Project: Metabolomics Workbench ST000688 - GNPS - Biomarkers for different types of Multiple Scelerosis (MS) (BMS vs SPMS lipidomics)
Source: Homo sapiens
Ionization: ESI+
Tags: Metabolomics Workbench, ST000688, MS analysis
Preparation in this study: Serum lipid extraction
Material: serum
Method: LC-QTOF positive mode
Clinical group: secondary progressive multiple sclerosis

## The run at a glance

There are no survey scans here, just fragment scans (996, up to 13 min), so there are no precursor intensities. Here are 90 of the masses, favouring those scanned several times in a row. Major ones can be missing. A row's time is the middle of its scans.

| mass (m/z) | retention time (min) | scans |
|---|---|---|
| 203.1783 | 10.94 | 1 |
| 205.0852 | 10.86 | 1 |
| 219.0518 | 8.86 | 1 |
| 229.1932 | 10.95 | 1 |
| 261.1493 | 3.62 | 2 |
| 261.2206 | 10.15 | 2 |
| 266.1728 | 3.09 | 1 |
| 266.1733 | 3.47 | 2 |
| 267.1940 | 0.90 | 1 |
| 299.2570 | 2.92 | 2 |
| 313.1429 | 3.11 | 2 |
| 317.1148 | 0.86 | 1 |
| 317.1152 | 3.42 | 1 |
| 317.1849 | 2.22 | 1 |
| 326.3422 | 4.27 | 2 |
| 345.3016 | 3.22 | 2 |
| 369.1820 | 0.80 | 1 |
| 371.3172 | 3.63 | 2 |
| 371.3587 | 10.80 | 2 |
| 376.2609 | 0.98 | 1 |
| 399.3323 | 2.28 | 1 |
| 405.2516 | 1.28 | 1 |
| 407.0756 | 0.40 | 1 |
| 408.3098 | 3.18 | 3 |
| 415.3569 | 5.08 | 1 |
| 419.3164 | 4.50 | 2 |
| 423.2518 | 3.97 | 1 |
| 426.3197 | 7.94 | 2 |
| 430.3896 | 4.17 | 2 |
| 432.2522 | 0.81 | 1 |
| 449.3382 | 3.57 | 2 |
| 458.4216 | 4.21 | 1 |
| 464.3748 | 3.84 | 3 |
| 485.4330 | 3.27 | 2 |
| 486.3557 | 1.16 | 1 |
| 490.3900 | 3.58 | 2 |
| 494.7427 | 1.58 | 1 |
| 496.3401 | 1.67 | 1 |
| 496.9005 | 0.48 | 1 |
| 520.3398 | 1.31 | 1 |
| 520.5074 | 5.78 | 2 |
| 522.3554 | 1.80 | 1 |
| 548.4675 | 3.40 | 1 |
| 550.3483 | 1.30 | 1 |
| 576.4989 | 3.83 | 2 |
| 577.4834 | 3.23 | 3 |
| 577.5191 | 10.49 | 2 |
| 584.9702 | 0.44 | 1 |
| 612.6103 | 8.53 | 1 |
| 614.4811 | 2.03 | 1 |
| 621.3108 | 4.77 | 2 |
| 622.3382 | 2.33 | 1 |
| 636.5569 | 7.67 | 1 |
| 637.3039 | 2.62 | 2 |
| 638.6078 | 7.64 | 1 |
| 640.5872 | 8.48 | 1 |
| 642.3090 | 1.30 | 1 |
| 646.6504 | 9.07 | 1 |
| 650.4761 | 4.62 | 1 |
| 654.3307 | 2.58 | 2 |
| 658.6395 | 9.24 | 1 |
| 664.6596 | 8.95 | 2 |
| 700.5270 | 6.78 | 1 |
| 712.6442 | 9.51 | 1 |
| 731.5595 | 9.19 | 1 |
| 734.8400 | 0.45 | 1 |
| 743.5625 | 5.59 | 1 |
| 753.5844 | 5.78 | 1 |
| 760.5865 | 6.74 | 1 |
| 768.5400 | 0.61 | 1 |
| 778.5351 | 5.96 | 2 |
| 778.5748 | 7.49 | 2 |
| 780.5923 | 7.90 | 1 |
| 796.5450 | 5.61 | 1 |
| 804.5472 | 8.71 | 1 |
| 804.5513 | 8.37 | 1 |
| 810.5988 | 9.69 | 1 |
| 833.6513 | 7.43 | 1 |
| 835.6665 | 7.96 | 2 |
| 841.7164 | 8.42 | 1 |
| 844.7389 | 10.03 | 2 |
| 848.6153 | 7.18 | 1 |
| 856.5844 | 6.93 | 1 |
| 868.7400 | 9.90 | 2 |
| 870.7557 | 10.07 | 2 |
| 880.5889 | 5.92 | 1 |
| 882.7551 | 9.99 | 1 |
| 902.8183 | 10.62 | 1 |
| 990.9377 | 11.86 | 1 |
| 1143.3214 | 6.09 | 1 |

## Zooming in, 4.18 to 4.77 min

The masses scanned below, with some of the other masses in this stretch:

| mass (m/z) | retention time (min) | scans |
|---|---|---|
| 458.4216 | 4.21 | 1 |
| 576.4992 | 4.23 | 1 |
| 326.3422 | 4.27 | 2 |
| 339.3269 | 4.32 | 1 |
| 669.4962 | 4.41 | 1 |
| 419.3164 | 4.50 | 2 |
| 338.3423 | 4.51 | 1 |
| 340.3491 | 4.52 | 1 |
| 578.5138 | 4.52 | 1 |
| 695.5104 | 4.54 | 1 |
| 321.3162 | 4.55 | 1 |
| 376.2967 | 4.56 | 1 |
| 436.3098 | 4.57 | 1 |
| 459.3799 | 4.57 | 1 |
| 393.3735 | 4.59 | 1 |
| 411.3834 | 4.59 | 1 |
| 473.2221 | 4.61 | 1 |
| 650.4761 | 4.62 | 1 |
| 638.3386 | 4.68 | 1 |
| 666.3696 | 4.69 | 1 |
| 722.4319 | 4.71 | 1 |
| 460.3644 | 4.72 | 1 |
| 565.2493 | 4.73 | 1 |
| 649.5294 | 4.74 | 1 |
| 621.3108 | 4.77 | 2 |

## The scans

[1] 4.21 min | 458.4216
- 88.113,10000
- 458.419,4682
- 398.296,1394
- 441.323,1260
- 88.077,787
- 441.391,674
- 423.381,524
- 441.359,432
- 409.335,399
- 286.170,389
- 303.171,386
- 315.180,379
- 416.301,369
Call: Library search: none. Ranked ion formulas (unconfirmed): C27H56NO4+, score 0.20. Low-mass fragments fit 88.113 C5H14N+.

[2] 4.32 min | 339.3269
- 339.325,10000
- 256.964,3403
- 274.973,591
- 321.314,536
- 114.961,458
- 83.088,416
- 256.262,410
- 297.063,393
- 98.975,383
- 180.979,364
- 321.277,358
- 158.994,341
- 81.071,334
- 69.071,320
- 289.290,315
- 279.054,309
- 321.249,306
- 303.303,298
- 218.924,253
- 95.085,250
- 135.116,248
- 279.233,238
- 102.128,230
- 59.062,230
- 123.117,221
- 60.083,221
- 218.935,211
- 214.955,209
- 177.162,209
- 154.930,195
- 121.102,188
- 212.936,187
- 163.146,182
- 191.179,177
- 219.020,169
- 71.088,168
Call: Ion formula probably C22H43O2+.

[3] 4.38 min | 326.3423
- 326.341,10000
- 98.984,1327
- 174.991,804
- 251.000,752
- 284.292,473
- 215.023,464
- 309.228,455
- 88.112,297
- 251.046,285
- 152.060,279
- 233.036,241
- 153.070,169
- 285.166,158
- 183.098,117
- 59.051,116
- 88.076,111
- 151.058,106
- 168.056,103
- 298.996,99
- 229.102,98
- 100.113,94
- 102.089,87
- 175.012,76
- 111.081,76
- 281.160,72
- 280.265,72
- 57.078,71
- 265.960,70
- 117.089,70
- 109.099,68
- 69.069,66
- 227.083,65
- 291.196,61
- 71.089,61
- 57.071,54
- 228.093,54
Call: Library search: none. Formula: undetermined. Low-mass fragments fit 111.081 C7H11O+, 100.113 C6H14N+, 88.112 C5H14N+, 88.076 C4H10NO+.

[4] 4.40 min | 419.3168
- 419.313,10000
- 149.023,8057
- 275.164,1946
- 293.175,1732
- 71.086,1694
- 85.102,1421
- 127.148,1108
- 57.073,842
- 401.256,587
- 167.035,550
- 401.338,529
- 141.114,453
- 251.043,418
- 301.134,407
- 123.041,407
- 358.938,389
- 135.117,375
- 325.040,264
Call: Ion formula probably C26H43O4+. A better scan would help confirm this.
Fragment ions: 419.313 C26H43O4+ (precursor); 293.175 C17H25O4+; 275.164 C17H23O3+; 149.023 C8H5O3+; 135.117 C10H15+; 127.148 C9H19+; 71.086 C5H11+

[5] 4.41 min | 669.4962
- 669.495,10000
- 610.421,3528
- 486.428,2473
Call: Tentatively the lipid SM 30:1;O2 (C35H71N2O6P, [M+Na]+).
Fragment ions: 669.495 C35H71N2NaO6P+ (precursor); 610.421 C32H62NNaO6P+

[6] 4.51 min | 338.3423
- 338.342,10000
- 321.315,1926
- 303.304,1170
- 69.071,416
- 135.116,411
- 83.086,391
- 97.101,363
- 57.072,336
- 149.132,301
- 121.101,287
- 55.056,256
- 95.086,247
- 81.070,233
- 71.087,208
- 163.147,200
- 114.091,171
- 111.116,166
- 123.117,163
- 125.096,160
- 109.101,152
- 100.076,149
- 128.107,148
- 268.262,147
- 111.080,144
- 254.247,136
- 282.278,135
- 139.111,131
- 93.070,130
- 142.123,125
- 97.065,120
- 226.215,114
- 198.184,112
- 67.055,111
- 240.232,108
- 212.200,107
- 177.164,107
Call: Lipid FA 22:1 amide (C22H43NO, [M+H]+), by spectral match. The chain is known only by its carbons and double bonds. Class: fatty acid amide.
Fragment ions: 338.342 C22H44NO+ (precursor); 321.315 C22H41O+; 303.304 C22H39+; 254.247 C16H32NO+; 240.232 C15H30NO+; 226.215 C14H28NO+; 212.200 C13H26NO+; 198.184 C12H24NO+; 177.164 C13H21+; 163.147 C12H19+; 149.132 C11H17+; 142.123 C8H16NO+; 139.111 C9H15O+; 135.116 C10H15+; 128.107 C7H14NO+; 125.096 C8H13O+; 123.117 C9H15+; 121.101 C9H13+; 114.091 C6H12NO+; 111.116 C8H15+; 111.080 C7H11O+; 109.101 C8H13+; 100.076 C5H10NO+; 97.101 C7H13+; 97.065 C6H9O+; 95.086 C7H11+; 93.070 C7H9+; 83.086 C6H11+; 81.070 C6H9+; 67.055 C5H7+

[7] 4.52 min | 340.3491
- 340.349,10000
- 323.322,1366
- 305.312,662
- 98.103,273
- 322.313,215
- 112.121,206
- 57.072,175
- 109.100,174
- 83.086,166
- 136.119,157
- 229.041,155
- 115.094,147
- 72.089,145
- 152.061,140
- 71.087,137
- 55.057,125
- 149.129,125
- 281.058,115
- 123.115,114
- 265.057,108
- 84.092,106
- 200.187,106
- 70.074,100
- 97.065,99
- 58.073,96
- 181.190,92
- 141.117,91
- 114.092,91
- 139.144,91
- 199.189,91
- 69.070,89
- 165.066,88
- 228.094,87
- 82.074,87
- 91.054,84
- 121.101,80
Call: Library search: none. Formula: undetermined. Mass differences fit NH3 to 323.322, H2O + NH3 to 305.312. Low-mass fragments fit 121.101 C9H13+, 114.092 C6H12NO+, 97.065 C6H9O+, 91.054 C7H7+, 83.086 C6H11+, 69.070 C5H9+.

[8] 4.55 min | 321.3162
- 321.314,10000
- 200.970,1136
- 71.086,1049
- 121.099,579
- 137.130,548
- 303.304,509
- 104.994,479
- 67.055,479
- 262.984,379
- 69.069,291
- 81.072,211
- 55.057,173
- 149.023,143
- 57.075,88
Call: Appears at about the same time as scan 6, and together they fit one molecule, C22H43NO, as [M+H]+ there and [M+H-NH3]+ here. That would make the ion C22H41O+.

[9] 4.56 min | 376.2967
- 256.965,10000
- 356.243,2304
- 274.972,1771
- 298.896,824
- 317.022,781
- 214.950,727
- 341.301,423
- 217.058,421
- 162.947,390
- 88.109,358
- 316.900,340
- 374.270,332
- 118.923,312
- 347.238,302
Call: Elutes with scan 6, and the two masses fit one molecule, C22H43NO, as [M+H]+ there and [M+K]+ here. So this ion is probably C22H43KNO+.

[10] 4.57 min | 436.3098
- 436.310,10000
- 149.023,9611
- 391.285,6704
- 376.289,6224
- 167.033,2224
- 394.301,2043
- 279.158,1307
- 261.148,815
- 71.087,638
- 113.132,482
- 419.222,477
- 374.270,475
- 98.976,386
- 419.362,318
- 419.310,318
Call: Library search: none. Formula: undetermined. Mass differences fit C2H4O2 to 376.289. Low-mass fragments fit 113.132 C8H17+.

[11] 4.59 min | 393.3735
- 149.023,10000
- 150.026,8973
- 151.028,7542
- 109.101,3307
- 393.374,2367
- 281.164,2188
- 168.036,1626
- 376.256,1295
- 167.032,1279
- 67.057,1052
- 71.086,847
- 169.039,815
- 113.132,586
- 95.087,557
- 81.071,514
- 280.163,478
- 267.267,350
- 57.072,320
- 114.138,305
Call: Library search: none. Formula: undetermined. Low-mass fragments fit 113.132 C8H17+, 109.101 C8H13+, 81.071 C6H9+, 71.086 C5H11+.

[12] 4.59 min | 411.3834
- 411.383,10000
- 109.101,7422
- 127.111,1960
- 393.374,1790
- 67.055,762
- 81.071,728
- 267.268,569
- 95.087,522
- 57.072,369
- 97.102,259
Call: Ion formula C26H51O3+; adduct and structure open. Likely class: Fatty Acyls. A better scan would help confirm this.
Fragment ions: 411.383 C26H51O3+ (precursor); 393.374 C26H49O2+; 267.268 C18H35O+; 127.111 C8H15O+; 109.101 C8H13+

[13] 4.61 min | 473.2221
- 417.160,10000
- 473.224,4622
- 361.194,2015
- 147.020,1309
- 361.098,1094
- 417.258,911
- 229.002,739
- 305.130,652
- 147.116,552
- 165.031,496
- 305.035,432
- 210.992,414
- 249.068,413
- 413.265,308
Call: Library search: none. Formula: undetermined. Mass differences fit C4H8 to 417.160. Low-mass fragments fit 147.116 C11H15+.

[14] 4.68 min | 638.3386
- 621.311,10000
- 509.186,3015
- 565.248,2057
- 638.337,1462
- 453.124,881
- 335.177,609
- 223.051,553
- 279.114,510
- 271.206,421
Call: Ion formula probably C33H54NO7P2+.
Fragment ions: 638.337 C33H54NO7P2+ (precursor); 621.311 C33H51O7P2+; 565.248 C29H43O7P2+; 509.186 C25H35O7P2+; 453.124 C21H27O7P2+; 279.114 C15H20O3P+; 271.206 C19H27O+; 223.051 C11H12O3P+
Chance of each structure for C33H50O7P2 [M+NH4]+: CC(C)(C)c1ccc(OP2OCC3(CO2)COP(=O)(Oc2ccc(C(C)(C)C)cc2C(C)(C)C)OC3)c(C(C)(C)C)c1 (39%); not listed (61%)

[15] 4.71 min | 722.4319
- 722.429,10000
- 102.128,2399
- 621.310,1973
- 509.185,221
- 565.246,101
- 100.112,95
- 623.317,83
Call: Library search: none. Ranked ion formulas (unconfirmed): C35H64NO14+, score 0.31. Low-mass fragments fit 102.128 C6H16N+.

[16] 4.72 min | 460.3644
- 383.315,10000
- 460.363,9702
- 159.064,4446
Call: Ion formula probably C25H50NO6+.
Fragment ions: 460.363 C25H50NO6+ (precursor); 383.315 C23H43O4+; 159.064 C7H11O4+

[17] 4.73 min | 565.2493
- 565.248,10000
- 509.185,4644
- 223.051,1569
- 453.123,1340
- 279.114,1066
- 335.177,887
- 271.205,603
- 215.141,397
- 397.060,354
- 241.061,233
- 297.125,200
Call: Ion formula probably C29H43O7P2+.
Fragment ions: 565.248 C29H43O7P2+ (precursor); 509.185 C25H35O7P2+; 453.123 C21H27O7P2+; 397.060 C17H19O7P2+; 335.177 C19H28O3P+; 297.125 C15H22O4P+; 279.114 C15H20O3P+; 271.205 C19H27O+; 241.061 C11H14O4P+; 223.051 C11H12O3P+

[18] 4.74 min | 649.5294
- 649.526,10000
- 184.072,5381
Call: Likely formula C35H73N2O6P ([M+H]+, ion C35H74N2O6P+). Likely class: Sphingolipids.
Fragment ions: 649.526 C35H74N2O6P+ (precursor); 184.072 C5H15NO4P+

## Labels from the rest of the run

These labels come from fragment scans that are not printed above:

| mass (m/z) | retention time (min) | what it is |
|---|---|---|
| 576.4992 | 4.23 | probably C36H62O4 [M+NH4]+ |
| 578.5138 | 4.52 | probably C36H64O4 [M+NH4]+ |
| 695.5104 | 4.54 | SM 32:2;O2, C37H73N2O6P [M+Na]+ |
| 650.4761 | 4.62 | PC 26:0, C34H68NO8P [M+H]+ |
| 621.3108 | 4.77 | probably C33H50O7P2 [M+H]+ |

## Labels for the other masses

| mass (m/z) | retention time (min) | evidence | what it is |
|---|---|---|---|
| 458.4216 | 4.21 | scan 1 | unassigned |
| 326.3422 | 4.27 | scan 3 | unassigned |
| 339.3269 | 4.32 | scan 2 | tentatively C22H43O2+ |
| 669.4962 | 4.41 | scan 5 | tentatively SM 30:1;O2, C35H71N2O6P [M+Na]+ |
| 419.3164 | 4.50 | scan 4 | tentatively C26H43O4+ |
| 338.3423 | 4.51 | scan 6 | putatively FA 22:1 amide, C22H43NO [M+H]+, usually a lab contaminant |
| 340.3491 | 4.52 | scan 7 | unassigned |
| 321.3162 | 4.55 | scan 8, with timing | probably [M+H-NH3]+ of the molecule that gives 338.3423 (putatively FA 22:1 amide), usually a lab contaminant |
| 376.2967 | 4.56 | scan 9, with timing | probably [M+K]+ of the molecule that gives 338.3423 (putatively FA 22:1 amide), usually a lab contaminant |
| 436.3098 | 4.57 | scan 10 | unassigned |
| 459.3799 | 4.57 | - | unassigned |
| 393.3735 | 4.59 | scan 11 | unassigned |
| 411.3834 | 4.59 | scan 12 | probably C26H51O3+ |
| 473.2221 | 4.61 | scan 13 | unassigned |
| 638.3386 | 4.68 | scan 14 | tentatively C33H54NO7P2+ |
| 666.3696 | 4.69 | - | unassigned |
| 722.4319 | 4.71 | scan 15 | unassigned |
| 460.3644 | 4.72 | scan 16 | tentatively C25H50NO6+ |
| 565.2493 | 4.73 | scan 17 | tentatively C29H43O7P2+ |
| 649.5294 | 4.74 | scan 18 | probably C35H73N2O6P [M+H]+ |

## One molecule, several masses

- At 4.51 min, 3 masses probably come from one molecule, putatively FA 22:1 amide (C22H43NO), usually a lab contaminant: 338.3423 [M+H]+, 376.2967 [M+K]+ and 321.3162 [M+H-NH3]+.